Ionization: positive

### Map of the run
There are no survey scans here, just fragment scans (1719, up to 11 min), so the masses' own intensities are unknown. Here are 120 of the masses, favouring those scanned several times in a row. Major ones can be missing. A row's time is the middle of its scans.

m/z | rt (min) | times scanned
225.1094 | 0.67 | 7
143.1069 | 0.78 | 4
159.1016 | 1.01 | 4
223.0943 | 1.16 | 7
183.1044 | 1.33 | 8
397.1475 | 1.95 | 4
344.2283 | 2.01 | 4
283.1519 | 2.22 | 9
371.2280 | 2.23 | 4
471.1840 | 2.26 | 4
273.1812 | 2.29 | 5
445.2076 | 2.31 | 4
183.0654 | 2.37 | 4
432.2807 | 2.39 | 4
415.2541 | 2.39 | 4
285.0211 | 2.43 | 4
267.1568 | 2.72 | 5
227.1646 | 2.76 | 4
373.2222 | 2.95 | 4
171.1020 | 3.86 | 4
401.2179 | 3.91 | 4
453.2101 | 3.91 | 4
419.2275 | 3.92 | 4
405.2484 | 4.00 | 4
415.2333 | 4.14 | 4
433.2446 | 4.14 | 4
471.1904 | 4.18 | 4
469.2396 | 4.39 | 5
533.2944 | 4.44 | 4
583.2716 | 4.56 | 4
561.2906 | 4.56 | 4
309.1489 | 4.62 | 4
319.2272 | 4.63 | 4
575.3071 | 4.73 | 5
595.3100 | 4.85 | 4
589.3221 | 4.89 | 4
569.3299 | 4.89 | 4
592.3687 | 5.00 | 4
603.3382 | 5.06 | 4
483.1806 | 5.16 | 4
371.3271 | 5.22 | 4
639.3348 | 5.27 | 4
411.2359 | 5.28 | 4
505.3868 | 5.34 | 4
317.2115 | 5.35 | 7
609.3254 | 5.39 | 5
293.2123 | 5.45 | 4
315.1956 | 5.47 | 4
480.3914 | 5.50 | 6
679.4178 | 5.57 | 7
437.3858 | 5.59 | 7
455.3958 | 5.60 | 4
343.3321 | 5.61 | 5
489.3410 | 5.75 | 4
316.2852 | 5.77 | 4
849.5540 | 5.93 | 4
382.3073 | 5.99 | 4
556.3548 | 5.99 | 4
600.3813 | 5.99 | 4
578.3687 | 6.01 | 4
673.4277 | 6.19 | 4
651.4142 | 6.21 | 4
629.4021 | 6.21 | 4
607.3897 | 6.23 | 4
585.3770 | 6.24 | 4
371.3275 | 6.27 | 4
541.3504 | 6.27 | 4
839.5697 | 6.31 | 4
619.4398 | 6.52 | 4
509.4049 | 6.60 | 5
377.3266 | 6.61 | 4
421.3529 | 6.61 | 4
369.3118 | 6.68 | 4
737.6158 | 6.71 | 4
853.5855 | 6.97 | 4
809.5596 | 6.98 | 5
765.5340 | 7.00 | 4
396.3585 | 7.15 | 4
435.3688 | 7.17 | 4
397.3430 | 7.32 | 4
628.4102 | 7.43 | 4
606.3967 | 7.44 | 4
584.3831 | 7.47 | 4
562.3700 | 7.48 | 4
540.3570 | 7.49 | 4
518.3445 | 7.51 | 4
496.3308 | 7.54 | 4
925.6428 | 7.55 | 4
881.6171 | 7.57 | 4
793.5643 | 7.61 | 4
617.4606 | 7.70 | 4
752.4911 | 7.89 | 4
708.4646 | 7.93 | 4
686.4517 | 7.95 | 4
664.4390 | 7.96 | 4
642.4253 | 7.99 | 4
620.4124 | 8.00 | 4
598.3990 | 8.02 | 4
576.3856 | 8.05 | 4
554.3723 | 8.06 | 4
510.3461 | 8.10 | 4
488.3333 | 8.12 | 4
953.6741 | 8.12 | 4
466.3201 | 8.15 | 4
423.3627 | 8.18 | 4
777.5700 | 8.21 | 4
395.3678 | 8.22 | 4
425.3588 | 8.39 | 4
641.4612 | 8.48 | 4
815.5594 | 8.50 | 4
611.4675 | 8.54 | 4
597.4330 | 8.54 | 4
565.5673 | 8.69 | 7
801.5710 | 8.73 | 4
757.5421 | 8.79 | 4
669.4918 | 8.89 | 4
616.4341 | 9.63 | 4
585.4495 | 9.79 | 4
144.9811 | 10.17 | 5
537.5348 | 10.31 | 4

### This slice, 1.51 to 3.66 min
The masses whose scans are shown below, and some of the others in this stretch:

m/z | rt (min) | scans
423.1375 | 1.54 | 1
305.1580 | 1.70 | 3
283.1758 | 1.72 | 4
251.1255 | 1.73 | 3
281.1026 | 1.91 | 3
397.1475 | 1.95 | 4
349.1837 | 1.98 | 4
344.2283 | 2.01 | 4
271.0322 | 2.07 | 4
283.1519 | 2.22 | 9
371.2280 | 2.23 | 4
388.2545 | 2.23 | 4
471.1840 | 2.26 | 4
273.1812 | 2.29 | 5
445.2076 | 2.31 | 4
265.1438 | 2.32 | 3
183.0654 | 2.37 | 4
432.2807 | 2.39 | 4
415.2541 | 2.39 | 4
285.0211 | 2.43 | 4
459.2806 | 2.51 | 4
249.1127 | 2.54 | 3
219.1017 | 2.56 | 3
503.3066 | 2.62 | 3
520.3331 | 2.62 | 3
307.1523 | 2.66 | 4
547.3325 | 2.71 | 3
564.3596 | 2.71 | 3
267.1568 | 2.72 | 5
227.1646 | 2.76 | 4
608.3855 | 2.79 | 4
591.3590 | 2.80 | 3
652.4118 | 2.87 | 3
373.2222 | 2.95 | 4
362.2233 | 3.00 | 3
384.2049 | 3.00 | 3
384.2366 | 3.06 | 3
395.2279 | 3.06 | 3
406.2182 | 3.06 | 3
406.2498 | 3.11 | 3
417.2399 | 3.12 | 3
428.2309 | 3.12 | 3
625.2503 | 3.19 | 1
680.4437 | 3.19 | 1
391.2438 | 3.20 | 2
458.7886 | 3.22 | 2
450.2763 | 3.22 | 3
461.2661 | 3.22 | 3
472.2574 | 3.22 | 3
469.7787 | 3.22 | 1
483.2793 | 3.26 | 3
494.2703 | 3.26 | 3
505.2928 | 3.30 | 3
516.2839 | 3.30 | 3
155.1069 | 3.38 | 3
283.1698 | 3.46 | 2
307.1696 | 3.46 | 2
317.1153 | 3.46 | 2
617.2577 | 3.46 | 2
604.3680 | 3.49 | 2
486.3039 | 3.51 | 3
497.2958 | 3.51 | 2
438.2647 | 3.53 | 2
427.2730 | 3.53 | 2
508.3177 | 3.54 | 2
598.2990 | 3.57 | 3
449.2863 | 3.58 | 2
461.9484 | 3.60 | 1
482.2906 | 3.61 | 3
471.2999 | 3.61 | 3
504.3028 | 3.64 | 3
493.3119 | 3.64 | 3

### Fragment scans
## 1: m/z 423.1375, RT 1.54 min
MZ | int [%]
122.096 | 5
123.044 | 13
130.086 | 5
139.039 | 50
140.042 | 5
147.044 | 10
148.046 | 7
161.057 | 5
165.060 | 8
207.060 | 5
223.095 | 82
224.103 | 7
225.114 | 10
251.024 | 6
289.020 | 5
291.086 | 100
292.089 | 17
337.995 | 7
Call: Low-mass fragments fit 139.039 C7H7O3+, 123.044 C7H7O2+. Formula: undetermined. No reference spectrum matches.

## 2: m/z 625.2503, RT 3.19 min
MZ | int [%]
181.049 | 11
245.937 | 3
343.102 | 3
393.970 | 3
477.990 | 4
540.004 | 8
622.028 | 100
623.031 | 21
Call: Best ion formula, uncertain: C30H41O14+. Much of the strong signal is not assigned to this ion.

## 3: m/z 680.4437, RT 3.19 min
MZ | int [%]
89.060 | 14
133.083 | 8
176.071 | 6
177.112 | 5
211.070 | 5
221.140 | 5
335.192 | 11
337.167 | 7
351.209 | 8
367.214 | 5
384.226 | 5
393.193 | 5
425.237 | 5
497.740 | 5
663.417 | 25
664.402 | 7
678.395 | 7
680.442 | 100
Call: Neutral losses: NH3 to 663.417. Low-mass fragments fit 89.060 C4H9O2+. Possible markers: 89.060 (polyethylene glycol unit). Formula: undetermined. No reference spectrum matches.

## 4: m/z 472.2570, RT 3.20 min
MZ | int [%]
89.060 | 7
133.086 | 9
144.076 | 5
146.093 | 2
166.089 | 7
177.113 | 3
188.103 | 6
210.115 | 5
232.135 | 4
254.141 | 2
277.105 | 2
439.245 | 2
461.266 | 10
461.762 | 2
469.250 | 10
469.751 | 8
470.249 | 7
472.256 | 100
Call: Low-mass fragments fit 146.093 C5H12N3O2+, 144.076 C5H10N3O2+, 89.060 C4H9O2+. Possible markers: 89.060 (polyethylene glycol unit). Formula: undetermined. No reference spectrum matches.

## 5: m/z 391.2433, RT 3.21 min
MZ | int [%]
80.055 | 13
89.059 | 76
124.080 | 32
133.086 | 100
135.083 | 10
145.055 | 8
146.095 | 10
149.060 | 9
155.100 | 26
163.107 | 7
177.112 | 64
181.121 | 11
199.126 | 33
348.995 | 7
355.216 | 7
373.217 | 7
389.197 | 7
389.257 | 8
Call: Low-mass fragments fit 89.059 C4H9O2+. Possible markers: 89.059 (polyethylene glycol unit). Formula candidates: C18H35N2O7+, score 0.10. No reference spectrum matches.

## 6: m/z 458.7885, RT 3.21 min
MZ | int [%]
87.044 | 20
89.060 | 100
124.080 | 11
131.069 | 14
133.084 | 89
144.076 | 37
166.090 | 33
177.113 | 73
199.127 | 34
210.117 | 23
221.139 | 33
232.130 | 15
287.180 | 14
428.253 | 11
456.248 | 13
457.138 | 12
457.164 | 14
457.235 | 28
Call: Low-mass fragments fit 89.060 C4H9O2+, 87.044 C4H7O2+. Possible markers: 89.060 (polyethylene glycol unit). Formula: undetermined. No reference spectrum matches.

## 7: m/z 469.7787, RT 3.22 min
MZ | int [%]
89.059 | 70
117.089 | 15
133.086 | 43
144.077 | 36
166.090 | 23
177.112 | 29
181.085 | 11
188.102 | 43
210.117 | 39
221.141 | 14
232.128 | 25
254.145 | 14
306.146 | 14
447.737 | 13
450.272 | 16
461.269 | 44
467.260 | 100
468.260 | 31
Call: Low-mass fragments fit 144.077 C5H10N3O2+. Formula: undetermined. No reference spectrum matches.

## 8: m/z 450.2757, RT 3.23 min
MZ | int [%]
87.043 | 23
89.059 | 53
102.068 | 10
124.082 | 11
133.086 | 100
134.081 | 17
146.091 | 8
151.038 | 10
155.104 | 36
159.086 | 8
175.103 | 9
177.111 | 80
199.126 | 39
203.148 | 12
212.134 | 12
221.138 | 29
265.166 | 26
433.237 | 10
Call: Low-mass fragments fit 134.081 C5H12NO3+, 89.059 C4H9O2+, 87.043 C4H7O2+. Possible markers: 89.059 (polyethylene glycol unit). Formula: undetermined. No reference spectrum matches.

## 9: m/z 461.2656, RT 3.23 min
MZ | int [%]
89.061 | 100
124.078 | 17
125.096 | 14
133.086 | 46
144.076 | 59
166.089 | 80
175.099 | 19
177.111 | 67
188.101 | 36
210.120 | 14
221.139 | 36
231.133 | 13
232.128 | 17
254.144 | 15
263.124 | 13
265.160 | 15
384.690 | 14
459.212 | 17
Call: Low-mass fragments fit 89.061 C4H9O2+. Possible markers: 89.061 (polyethylene glycol unit). Formula: undetermined. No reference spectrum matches.

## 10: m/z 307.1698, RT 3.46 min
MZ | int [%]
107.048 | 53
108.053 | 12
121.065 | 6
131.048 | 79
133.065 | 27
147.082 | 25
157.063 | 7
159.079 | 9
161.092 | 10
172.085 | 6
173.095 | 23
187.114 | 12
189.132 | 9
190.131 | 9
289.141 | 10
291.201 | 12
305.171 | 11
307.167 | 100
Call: Low-mass fragments fit 161.092 C6H13N2O3+, 121.065 C8H9O+. Formula: undetermined. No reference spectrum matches.

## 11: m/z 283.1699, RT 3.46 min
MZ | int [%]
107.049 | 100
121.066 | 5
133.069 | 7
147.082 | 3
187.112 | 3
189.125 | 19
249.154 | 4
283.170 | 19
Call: C19H23O2+; most likely C19H22O2 as [M+H]+. No structure assigned. This scan alone may not settle the call. Confidence 0.73.
Peaks:
107.049 C7H7O+
121.066 C8H9O+
283.170 precursor

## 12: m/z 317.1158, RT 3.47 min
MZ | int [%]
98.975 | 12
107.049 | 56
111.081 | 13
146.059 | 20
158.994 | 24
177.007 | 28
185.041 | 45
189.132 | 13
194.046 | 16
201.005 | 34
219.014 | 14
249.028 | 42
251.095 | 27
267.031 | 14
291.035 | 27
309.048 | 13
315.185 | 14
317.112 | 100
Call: Low-mass fragments fit 111.081 C7H11O+. Formula: undetermined. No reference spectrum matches.

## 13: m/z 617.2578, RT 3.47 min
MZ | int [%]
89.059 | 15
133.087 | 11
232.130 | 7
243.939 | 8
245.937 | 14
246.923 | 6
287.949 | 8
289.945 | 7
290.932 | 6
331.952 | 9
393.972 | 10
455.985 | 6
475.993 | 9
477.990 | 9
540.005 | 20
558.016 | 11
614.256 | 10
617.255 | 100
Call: Best ion formula, uncertain: C30H42NaO12+. This scan alone may not settle the call.

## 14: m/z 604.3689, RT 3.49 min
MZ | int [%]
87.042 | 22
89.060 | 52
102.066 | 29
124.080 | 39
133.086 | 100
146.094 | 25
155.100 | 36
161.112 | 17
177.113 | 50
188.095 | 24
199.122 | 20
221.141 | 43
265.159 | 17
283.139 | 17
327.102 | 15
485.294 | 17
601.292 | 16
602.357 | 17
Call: Best ion formula, uncertain: C30H54NO11+.

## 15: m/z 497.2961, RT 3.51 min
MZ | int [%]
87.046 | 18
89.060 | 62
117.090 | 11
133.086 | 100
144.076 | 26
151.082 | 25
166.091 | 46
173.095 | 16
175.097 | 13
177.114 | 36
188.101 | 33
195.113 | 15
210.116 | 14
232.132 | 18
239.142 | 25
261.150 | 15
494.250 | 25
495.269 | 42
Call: Best ion formula, uncertain: C23H45O11+. This scan alone may not settle the call.

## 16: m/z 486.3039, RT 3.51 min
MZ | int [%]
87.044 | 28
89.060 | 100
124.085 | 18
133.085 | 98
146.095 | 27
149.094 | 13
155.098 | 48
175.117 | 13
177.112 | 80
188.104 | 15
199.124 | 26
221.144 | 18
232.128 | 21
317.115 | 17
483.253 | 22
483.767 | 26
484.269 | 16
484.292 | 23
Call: Best ion formula, uncertain: C25H44NO8+. This scan alone may not settle the call. Confidence 0.83.
Peaks:
87.044 C4H7O2+
89.060 C4H9O2+
Candidates for C25H45NO9 [M+H-H2O]+, with the chance of each:
0.15 Pederin, C=C1CC(OC)(C(O)C(=O)NC(OC)C2CC(O)C(C)(C)C(CC(COC)OC)O2)OC(C)C1C
0.85 other

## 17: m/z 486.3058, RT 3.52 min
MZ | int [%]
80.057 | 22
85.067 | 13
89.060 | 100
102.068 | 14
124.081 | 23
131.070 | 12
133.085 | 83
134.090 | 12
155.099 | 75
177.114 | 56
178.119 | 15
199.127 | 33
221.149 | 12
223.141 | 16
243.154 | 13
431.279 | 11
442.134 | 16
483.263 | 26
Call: Best ion formula, uncertain: C25H44NO8+. This scan alone may not settle the call.

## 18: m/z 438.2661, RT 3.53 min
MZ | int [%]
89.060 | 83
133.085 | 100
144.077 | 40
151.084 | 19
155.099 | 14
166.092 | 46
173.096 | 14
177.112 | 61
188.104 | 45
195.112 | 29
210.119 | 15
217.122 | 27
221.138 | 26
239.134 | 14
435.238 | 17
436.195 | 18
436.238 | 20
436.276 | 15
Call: Low-mass fragments fit 89.060 C4H9O2+. Possible markers: 89.060 (polyethylene glycol unit). Formula: undetermined. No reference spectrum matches.

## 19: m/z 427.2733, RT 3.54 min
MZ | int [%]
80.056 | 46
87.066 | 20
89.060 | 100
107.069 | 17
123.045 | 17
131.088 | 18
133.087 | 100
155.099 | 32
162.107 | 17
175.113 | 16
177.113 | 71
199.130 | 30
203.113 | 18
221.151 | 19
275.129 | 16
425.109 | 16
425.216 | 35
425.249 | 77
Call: Best ion formula, uncertain: C20H43O7S+. This scan alone may not settle the call.

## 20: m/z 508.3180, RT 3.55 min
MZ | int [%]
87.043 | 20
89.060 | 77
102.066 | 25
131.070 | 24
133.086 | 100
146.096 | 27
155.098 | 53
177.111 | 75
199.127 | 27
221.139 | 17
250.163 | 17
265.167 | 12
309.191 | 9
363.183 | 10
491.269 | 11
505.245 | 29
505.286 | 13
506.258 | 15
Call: Low-mass fragments fit 146.096 C10H12N+, 102.066 C3H8N3O+, 89.060 C4H9O2+. Possible markers: 89.060 (polyethylene glycol unit). Formula: undetermined. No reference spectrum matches.

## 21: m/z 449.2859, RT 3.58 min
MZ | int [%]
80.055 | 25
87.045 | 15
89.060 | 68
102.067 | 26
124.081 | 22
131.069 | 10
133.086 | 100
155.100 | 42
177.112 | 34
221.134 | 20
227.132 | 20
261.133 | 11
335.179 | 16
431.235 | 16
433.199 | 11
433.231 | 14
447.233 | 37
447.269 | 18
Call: Low-mass fragments fit 89.060 C4H9O2+, 87.045 C4H7O2+. Possible markers: 89.060 (polyethylene glycol unit). Formula: undetermined. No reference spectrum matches.

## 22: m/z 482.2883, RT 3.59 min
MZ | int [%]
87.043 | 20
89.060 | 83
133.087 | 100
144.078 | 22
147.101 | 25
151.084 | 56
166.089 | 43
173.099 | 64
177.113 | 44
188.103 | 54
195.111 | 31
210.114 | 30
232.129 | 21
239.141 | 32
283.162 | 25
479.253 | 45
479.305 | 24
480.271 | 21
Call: Best ion formula, uncertain: C29H40NO5+.

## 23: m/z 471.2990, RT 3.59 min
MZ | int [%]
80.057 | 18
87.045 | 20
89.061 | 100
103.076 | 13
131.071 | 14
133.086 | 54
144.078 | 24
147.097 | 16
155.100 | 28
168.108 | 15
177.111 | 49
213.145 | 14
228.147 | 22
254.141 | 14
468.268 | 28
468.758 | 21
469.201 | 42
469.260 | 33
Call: Low-mass fragments fit 87.045 C4H7O2+. Formula: undetermined. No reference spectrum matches.

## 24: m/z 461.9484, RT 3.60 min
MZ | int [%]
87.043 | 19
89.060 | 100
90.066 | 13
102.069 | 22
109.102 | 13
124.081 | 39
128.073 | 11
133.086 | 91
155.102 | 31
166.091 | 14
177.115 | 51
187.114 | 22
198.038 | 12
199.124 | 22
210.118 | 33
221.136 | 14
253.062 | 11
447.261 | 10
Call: Low-mass fragments fit 89.060 C4H9O2+. Possible markers: 89.060 (polyethylene glycol unit). Formula: undetermined. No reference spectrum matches.

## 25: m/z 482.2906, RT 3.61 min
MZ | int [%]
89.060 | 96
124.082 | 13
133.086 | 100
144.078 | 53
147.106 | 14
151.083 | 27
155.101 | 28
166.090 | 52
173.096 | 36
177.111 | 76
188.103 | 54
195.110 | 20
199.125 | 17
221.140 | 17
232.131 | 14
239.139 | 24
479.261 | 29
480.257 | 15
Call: Best ion formula, uncertain: C29H40NO5+.

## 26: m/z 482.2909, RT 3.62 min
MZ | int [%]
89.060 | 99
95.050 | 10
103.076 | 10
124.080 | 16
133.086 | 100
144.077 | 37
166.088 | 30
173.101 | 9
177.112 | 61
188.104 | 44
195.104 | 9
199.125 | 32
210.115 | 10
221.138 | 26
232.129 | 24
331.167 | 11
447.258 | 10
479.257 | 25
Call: Best ion formula, uncertain: C29H40NO5+. Confidence 0.56.
Peaks:
95.050 C6H7O+
103.076 C5H11O2+

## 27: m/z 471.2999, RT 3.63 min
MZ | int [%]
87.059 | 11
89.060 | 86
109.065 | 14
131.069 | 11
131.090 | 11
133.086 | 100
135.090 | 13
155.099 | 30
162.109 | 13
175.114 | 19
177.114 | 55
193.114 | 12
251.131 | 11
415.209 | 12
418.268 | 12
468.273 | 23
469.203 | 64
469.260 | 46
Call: Low-mass fragments fit 109.065 C7H9O+, 89.060 C4H9O2+. Possible markers: 89.060 (polyethylene glycol unit). Formula: undetermined. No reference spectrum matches.

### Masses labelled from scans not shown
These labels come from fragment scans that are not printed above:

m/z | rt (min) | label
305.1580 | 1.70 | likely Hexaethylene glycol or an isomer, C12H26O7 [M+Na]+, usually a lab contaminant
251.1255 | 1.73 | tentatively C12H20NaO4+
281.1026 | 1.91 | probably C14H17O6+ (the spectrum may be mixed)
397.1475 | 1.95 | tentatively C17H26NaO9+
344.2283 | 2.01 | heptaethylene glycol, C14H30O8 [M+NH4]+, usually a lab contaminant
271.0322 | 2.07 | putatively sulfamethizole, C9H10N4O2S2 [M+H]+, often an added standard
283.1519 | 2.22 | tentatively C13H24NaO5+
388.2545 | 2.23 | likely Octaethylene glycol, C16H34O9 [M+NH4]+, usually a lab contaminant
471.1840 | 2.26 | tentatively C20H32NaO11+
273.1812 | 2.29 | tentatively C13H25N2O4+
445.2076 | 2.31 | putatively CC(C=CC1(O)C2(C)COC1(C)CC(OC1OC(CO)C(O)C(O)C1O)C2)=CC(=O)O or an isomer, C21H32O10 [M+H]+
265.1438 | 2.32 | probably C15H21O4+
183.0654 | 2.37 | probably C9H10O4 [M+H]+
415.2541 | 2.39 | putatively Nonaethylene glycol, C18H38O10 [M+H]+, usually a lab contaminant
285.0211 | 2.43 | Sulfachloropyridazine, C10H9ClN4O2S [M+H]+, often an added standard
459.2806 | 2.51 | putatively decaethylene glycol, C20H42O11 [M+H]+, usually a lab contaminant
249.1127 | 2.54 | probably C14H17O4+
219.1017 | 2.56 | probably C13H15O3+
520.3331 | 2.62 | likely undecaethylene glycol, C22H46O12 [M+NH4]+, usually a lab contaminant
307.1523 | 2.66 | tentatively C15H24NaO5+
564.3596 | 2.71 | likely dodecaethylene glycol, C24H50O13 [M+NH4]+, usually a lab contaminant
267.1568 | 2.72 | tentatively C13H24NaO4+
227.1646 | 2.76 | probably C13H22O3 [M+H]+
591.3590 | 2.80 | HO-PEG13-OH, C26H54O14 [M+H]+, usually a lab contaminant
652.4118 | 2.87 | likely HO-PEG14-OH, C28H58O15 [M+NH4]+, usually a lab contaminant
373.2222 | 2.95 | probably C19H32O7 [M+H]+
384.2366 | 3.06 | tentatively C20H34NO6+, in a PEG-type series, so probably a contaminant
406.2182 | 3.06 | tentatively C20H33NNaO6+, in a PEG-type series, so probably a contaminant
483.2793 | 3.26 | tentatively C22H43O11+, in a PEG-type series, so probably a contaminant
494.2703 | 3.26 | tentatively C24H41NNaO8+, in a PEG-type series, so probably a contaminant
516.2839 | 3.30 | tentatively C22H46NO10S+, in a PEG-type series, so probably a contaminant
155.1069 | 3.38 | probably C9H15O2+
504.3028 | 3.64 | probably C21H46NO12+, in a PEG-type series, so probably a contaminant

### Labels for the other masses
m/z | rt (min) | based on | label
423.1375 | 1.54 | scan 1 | unassigned
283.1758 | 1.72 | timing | probably [M+H]+ of the molecule that gives 305.1580 (likely Hexaethylene glycol or an isomer), usually a lab contaminant
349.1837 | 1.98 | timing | probably [M+Na]+ of the molecule that gives 344.2283 (heptaethylene glycol), usually a lab contaminant
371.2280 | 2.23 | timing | probably [M+H]+ of the molecule that gives 388.2545 (likely Octaethylene glycol), usually a lab contaminant
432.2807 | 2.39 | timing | probably [M+NH4]+ of the molecule that gives 415.2541 (putatively Nonaethylene glycol), usually a lab contaminant
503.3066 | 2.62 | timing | probably [M+H]+ of the molecule that gives 520.3331 (likely undecaethylene glycol), usually a lab contaminant
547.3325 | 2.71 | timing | probably [M+H]+ of the molecule that gives 564.3596 (likely dodecaethylene glycol), usually a lab contaminant
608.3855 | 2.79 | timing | probably [M+NH4]+ of the molecule that gives 591.3590 (HO-PEG13-OH), usually a lab contaminant
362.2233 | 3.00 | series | likely an ethoxylated polymer, in a series with steps of C2H4O
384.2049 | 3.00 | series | likely an ethoxylated polymer, in a series with steps of C2H4O
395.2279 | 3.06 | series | likely an ethoxylated polymer, in a series with steps of C2H4O
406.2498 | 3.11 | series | likely an ethoxylated polymer, in a series with steps of C2H4O
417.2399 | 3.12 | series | likely an ethoxylated polymer, in a series with steps of C2H4O
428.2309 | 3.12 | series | likely an ethoxylated polymer, in a series with steps of C2H4O
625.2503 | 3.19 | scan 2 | tentatively C30H41O14+ (the spectrum may be mixed)
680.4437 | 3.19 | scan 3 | unassigned
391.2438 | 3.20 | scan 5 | unassigned
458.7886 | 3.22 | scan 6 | unassigned
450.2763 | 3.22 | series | likely an ethoxylated polymer, in a series with steps of C2H4O
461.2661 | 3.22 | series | likely an ethoxylated polymer, in a series with steps of C2H4O
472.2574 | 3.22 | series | likely an ethoxylated polymer, in a series with steps of C2H4O
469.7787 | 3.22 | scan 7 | unassigned
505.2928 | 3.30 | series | likely an ethoxylated polymer, in a series with steps of C2H4O
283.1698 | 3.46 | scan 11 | probably C19H22O2 [M+H]+
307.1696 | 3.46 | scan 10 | unassigned
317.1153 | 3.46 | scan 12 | unassigned
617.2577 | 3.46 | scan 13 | tentatively C30H42NaO12+
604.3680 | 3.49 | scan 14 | tentatively C30H54NO11+, in a PEG-type series, so probably a contaminant
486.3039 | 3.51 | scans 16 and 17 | tentatively C25H44NO8+, in a PEG-type series, so probably a contaminant
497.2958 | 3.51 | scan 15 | tentatively C23H45O11+
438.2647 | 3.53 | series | likely an ethoxylated polymer, in a series with steps of C2H4O
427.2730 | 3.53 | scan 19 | tentatively C20H43O7S+, in a PEG-type series, so probably a contaminant
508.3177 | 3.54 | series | likely an ethoxylated polymer, in a series with steps of C2H4O
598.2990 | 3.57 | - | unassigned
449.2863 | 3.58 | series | likely an ethoxylated polymer, in a series with steps of C2H4O
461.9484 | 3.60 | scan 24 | unassigned
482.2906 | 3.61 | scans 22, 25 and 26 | tentatively C29H40NO5+, in a PEG-type series, so probably a contaminant
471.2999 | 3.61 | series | likely an ethoxylated polymer, in a series with steps of C2H4O
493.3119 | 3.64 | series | likely an ethoxylated polymer, in a series with steps of C2H4O

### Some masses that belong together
- At 1.70 min, 2 masses probably come from one molecule, likely Hexaethylene glycol or an isomer (C12H26O7), usually a lab contaminant: 305.1580 [M+Na]+ and 283.1758 [M+H]+.
- At 2.01 min, 2 masses probably come from one molecule, heptaethylene glycol (C14H30O8), usually a lab contaminant: 344.2283 [M+NH4]+ and 349.1837 [M+Na]+.
- At 2.23 min, 2 masses probably come from one molecule, likely Octaethylene glycol (C16H34O9), usually a lab contaminant: 388.2545 [M+NH4]+ and 371.2280 [M+H]+.
- At 2.39 min, 2 masses probably come from one molecule, putatively Nonaethylene glycol (C18H38O10), usually a lab contaminant: 415.2541 [M+H]+ and 432.2807 [M+NH4]+.
- At 2.62 min, 2 masses probably come from one molecule, likely undecaethylene glycol (C22H46O12), usually a lab contaminant: 520.3331 [M+NH4]+ and 503.3066 [M+H]+.
- At 2.71 min, 2 masses probably come from one molecule, likely dodecaethylene glycol (C24H50O13), usually a lab contaminant: 564.3596 [M+NH4]+ and 547.3325 [M+H]+.
- At 2.80 min, 2 masses probably come from one molecule, HO-PEG13-OH (C26H54O14), usually a lab contaminant: 591.3590 [M+H]+ and 608.3855 [M+NH4]+.